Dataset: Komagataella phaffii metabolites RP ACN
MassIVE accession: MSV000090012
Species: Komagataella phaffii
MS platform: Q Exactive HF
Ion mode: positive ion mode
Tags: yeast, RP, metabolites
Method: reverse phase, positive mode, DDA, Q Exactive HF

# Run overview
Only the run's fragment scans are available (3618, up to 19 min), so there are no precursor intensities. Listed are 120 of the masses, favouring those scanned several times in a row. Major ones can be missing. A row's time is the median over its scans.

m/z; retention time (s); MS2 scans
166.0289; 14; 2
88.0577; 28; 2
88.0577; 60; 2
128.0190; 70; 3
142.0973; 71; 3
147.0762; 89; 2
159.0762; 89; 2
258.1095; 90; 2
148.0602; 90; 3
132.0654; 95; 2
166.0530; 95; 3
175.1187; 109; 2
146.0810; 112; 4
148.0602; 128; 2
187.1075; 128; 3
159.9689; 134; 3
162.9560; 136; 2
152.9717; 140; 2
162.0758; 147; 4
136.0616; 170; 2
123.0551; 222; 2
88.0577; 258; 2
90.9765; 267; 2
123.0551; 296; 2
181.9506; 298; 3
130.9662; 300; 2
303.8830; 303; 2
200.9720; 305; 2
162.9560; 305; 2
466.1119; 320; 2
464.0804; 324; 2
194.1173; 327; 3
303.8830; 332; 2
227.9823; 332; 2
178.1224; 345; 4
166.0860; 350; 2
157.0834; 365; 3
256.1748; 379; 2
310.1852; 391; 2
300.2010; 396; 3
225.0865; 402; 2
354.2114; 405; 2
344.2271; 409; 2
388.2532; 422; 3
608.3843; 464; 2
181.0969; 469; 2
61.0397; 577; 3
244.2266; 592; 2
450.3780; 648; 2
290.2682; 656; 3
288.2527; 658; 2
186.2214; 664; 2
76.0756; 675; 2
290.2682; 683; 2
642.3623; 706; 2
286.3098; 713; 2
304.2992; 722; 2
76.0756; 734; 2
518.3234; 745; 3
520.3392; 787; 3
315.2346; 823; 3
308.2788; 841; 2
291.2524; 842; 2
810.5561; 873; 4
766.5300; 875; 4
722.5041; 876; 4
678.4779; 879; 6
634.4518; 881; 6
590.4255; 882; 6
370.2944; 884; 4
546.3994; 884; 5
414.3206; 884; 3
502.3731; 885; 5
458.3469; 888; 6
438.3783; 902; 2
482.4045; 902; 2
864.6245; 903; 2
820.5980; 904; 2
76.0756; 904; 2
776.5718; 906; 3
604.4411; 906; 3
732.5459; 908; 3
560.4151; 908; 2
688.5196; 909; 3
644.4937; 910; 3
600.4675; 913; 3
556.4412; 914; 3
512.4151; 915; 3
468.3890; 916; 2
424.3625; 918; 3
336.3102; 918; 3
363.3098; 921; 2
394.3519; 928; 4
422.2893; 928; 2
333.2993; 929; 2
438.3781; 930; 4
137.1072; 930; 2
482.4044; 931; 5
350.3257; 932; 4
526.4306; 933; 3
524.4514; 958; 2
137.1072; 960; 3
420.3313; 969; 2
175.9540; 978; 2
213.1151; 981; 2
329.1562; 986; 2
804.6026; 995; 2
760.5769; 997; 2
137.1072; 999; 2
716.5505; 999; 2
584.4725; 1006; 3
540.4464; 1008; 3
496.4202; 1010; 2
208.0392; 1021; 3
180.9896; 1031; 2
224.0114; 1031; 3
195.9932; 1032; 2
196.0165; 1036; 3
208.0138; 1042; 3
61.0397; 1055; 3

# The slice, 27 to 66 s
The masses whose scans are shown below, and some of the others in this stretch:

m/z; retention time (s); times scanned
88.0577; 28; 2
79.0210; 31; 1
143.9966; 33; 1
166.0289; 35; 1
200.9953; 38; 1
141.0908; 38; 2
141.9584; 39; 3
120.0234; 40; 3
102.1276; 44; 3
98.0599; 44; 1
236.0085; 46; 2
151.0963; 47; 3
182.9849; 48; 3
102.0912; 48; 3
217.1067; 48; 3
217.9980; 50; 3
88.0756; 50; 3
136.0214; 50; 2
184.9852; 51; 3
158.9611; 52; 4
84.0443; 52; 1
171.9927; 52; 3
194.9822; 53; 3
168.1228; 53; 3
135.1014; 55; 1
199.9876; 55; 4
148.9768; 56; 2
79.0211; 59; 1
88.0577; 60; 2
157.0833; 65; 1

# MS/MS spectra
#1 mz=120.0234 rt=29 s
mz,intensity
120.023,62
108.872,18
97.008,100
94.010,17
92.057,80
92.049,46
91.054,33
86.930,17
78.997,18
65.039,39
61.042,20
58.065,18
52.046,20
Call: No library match. Formula: undetermined.

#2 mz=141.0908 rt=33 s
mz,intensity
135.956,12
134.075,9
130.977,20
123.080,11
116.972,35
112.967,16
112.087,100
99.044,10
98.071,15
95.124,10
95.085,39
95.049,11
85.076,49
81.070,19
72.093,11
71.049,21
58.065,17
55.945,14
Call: Likely formula C8H12O2 ([M+H]+, ion C8H13O2+).

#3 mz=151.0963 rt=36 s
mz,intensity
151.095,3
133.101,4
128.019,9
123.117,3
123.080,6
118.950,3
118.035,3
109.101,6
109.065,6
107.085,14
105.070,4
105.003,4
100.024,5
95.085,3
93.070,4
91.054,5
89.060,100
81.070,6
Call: [M+H]+ of C6H14O4; a weak lead is Triethylene glycol, OCCOCCOCCO or something close to it. Estimated probability 0.52. Class: Organooxygen compounds.
Ranked candidates for C6H14O4 [M+H]+: Triethylene glycol, OCCOCCOCCO (0.46); other (0.54)
Fragment ions: m/z 151.095 C6H15O4+ (precursor); m/z 89.060 C4H9O2+ (C2H6O2 lost)

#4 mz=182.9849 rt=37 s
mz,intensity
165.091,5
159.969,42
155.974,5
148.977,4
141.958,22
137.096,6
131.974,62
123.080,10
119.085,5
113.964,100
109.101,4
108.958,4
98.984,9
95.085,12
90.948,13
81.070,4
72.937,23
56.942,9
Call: Reads as inorganic or metal-containing ion. A better scan would help confirm this. Estimated probability 0.78.

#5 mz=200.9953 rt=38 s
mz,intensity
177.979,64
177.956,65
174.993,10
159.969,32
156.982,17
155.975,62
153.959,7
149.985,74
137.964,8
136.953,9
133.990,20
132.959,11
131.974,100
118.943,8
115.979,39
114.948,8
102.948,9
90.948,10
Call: Reads as inorganic or metal-containing ion. Estimated probability 0.80.

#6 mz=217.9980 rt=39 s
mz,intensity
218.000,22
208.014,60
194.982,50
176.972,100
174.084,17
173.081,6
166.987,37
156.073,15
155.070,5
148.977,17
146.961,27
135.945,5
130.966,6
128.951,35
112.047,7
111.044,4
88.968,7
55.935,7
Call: Reads as inorganic or metal-containing ion. Estimated probability 0.80.

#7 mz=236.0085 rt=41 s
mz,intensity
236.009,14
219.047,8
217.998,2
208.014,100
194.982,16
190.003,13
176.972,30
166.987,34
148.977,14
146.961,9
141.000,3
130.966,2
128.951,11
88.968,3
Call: Reads as inorganic or metal-containing ion. Estimated probability 0.80.

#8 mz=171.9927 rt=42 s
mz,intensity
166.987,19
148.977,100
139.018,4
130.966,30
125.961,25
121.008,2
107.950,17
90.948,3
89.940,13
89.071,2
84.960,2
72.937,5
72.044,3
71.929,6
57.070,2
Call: Reads as inorganic or metal-containing ion. Estimated probability 0.80.

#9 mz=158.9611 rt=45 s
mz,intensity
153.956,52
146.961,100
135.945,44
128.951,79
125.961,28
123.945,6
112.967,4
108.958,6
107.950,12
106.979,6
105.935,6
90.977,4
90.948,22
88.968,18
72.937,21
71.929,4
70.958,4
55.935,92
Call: Reads as inorganic or metal-containing ion. Estimated probability 0.80.

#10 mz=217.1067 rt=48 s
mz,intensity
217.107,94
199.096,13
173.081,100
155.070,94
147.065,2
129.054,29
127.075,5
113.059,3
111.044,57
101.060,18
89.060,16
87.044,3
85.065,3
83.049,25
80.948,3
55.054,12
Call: The ion is C10H17O5+. Estimated probability 0.99.
Fragment ions: m/z 217.107 C10H17O5+ (precursor); m/z 199.096 C10H15O4+ (H2O lost); m/z 173.081 C8H13O4+ (C2H4O lost); m/z 155.070 C8H11O3+ (C2H6O2 lost); m/z 129.054 C6H9O3+ (C4H8O2 lost); m/z 127.075 C7H11O2+ (C3H6O3 lost); m/z 111.044 C6H7O2+; m/z 101.060 C5H9O2+; m/z 89.060 C4H9O2+; m/z 83.049 C5H7O+; m/z 55.054 C4H7+

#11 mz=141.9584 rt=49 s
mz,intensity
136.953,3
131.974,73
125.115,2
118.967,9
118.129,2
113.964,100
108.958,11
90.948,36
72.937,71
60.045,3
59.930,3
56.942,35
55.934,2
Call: Reads as inorganic or metal-containing ion. Estimated probability 0.80.

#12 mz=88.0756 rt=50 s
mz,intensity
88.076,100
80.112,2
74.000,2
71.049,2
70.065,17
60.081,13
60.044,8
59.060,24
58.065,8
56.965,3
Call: Likely formula C4H9NO ([M+H]+, ion C4H10NO+). Estimated probability 0.99.
Ranked candidates for C4H9NO [M+H]+: Butyramide, CCCC(N)=O (0.14); Isobutyramide, CC(C)C(N)=O (0.06); Morpholine, C1COCCN1 (0.05); 3-ethylaziridin-2-ol, CCC1NC1O (0.04); other (0.71)
Fragment ions: m/z 88.076 C4H10NO+ (precursor); m/z 71.049 C4H7O+ (NH3 lost); m/z 70.065 C4H8N+ (H2O lost); m/z 60.081 C3H10N+ (CO lost); m/z 60.044 C2H6NO+ (C2H4 lost); m/z 58.065 C3H8N+ (CH2O lost)

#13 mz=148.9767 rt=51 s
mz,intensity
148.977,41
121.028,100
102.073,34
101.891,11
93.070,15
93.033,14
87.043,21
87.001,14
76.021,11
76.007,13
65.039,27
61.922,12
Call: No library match. Formula: undetermined.

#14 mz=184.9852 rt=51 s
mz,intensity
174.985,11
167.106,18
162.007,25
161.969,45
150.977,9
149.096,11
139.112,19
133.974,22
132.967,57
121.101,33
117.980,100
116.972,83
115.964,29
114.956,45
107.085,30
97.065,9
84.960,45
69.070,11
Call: Reads as inorganic or metal-containing ion. A better scan would help confirm this. Estimated probability 0.78.

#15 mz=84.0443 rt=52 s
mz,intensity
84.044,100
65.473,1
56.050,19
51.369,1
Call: Likely formula C4H5NO ([M+H]+, ion C4H6NO+). A better scan would help confirm this. Estimated probability 0.84.
Ranked candidates for C4H5NO [M+H]+: 3-methylideneazetidin-2-one, C=C1CNC1=O (0.07); 3-ethenylaziridin-2-one, C=CC1NC1=O (0.03); allyl isocyanate, C=CCN=C=O (0.03); other (0.87)
Fragment ions: m/z 84.044 C4H6NO+ (precursor); m/z 56.050 C3H6N+ (CO lost)

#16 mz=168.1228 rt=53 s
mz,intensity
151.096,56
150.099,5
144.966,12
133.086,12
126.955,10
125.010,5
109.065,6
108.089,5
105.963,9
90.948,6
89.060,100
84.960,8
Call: The ion is C6H18NO4+. Another ion of the same compound would help confirm this. Estimated probability 0.94.
Fragment ions: m/z 151.096 C6H15O4+ (NH3 lost); m/z 133.086 C6H13O3+ (H2O + NH3 lost); m/z 89.060 C4H9O2+

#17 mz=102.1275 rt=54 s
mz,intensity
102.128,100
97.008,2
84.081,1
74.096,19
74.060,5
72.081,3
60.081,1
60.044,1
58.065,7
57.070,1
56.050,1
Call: Likely formula C6H15N ([M+H]+, ion C6H16N+). Estimated probability 0.89. Class: Organonitrogen compounds.
Ranked candidates for C6H15N [M+H]+: Triethylamine, CCN(CC)CC (0.44); other (0.56)
Fragment ions: m/z 102.128 C6H16N+ (precursor); m/z 74.096 C4H12N+ (C2H4 lost); m/z 72.081 C4H10N+ (C2H6 lost); m/z 60.081 C3H10N+ (C3H6 lost); m/z 58.065 C3H8N+ (C3H8 lost); m/z 57.070 C4H9+ (C2H7N lost)

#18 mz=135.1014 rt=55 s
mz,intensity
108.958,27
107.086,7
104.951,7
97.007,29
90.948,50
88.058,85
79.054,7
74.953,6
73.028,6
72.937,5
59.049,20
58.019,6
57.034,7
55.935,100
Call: The ion is C6H15O3+. Another ion of the same compound would help confirm this. Much of the strong signal is not assigned to this ion.

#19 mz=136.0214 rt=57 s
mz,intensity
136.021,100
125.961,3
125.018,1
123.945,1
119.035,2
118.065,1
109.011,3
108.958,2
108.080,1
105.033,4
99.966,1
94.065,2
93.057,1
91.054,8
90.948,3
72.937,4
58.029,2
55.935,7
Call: Tentative composition C7H6NS+. This spectrum alone may not be enough to confirm it.

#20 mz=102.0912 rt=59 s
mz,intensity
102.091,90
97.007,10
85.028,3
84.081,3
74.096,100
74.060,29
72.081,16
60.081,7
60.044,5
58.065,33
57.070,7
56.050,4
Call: The ion is C5H12NO+. Estimated probability 1.00.
Fragment ions: m/z 102.091 C5H12NO+ (precursor); m/z 74.096 C4H12N+ (CO lost); m/z 74.060 C3H8NO+ (C2H4 lost); m/z 72.081 C4H10N+ (CH2O lost); m/z 60.081 C3H10N+ (C2H2O lost); m/z 60.044 C2H6NO+ (C3H6 lost); m/z 58.065 C3H8N+ (C2H4O lost); m/z 57.070 C4H9+ (CH3NO lost); m/z 56.050 C3H6N+ (C2H6O lost)

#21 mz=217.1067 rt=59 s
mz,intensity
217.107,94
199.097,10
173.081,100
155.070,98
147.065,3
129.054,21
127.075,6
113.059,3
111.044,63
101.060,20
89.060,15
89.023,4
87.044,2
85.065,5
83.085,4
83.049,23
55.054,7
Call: [M+H]+ of C10H16O5; best candidate, uncertain: Lactone G (AA-DEG), O=C1CCCCC(=O)OCCOCCO1. Estimated probability 0.62.
Ranked candidates for C10H16O5 [M+H]+: Lactone G (AA-DEG), O=C1CCCCC(=O)OCCOCCO1 (0.62); other (0.38)
Fragment ions: m/z 217.107 C10H17O5+ (precursor); m/z 199.097 C10H15O4+ (H2O lost); m/z 173.081 C8H13O4+ (C2H4O lost); m/z 155.070 C8H11O3+ (C2H6O2 lost); m/z 129.054 C6H9O3+ (C4H8O2 lost); m/z 127.075 C7H11O2+ (C3H6O3 lost); m/z 111.044 C6H7O2+; m/z 101.060 C5H9O2+; m/z 89.060 C4H9O2+; m/z 85.065 C5H9O+; m/z 83.049 C5H7O+; m/z 55.054 C4H7+

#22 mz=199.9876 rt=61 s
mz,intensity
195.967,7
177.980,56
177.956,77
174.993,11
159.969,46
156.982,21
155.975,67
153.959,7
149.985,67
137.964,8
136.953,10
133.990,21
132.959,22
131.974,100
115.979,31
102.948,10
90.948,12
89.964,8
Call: Reads as inorganic or metal-containing ion. Estimated probability 0.80.

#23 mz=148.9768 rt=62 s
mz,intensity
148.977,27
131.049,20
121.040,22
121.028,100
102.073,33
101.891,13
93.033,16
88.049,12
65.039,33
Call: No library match. Formula: undetermined.

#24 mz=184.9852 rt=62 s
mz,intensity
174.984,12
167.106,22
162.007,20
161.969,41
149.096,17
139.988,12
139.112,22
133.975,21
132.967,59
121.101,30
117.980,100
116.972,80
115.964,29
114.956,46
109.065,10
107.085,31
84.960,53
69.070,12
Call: Reads as inorganic or metal-containing ion. A better scan would help confirm this. Estimated probability 0.78.

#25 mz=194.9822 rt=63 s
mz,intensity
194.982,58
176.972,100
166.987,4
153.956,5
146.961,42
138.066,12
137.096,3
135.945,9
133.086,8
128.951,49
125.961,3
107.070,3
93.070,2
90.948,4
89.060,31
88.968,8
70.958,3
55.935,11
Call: Reads as inorganic or metal-containing ion. Estimated probability 0.80.

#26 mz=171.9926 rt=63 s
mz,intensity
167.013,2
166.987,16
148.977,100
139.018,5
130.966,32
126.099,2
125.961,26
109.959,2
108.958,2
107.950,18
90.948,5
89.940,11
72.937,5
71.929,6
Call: Reads as inorganic or metal-containing ion. Estimated probability 0.80.

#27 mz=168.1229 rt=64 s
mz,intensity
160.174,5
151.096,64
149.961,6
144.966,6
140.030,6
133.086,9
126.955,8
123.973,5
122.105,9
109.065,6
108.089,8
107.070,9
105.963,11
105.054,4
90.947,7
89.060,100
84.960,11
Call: The ion is C6H18NO4+. Another ion of the same compound would help confirm this. Estimated probability 0.97.
Fragment ions: m/z 151.096 C6H15O4+ (NH3 lost); m/z 133.086 C6H13O3+ (H2O + NH3 lost); m/z 107.070 C4H11O3+ (C2H7NO lost); m/z 105.054 C4H9O3+; m/z 89.060 C4H9O2+

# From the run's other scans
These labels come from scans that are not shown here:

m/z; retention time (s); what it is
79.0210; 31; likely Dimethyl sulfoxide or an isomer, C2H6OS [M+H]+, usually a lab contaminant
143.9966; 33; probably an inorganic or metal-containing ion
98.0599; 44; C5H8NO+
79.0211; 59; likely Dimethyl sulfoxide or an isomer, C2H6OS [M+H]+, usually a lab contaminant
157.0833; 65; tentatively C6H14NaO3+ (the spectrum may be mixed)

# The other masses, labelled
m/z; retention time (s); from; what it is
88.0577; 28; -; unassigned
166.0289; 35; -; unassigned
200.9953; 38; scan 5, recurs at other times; probably an inorganic or metal-containing ion (perhaps background, or a peak's tail)
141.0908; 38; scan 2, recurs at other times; probably C8H12O2 [M+H]+ (perhaps background, or a peak's tail)
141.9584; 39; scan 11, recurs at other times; probably an inorganic or metal-containing ion (perhaps background, or a peak's tail)
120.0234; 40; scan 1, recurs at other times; unassigned (perhaps background, or a peak's tail)
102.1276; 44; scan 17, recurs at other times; probably C6H15N [M+H]+ (perhaps background, or a peak's tail)
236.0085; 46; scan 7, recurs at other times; probably an inorganic or metal-containing ion (perhaps background, or a peak's tail)
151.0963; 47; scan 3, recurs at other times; tentatively Triethylene glycol or an isomer, C6H14O4 [M+H]+, usually a lab contaminant (perhaps background, or a peak's tail)
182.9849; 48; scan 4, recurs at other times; probably an inorganic or metal-containing ion (perhaps background, or a peak's tail)
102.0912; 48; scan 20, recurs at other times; C5H12NO+ (perhaps background, or a peak's tail)
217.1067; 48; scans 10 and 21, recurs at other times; tentatively Lactone G (AA-DEG), C10H16O5 [M+H]+, usually a lab contaminant (perhaps background, or a peak's tail)
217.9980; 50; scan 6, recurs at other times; probably an inorganic or metal-containing ion (perhaps background, or a peak's tail)
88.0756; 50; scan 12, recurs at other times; probably C4H9NO [M+H]+ (perhaps background, or a peak's tail)
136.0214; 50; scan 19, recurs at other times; tentatively C7H6NS+ (perhaps background, or a peak's tail)
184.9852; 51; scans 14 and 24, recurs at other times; probably an inorganic or metal-containing ion (perhaps background, or a peak's tail)
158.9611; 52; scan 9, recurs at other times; probably an inorganic or metal-containing ion (perhaps background, or a peak's tail)
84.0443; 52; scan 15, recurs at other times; probably C4H5NO [M+H]+ (perhaps background, or a peak's tail)
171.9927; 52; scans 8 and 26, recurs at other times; probably an inorganic or metal-containing ion (perhaps background, or a peak's tail)
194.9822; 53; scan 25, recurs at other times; probably an inorganic or metal-containing ion (perhaps background, or a peak's tail)
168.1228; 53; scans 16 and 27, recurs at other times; probably C6H18NO4+ (perhaps background, or a peak's tail)
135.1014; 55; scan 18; probably C6H15O3+ (the spectrum may be mixed)
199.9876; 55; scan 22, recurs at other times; probably an inorganic or metal-containing ion (perhaps background, or a peak's tail)
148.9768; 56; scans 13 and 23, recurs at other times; unassigned (perhaps background, or a peak's tail)
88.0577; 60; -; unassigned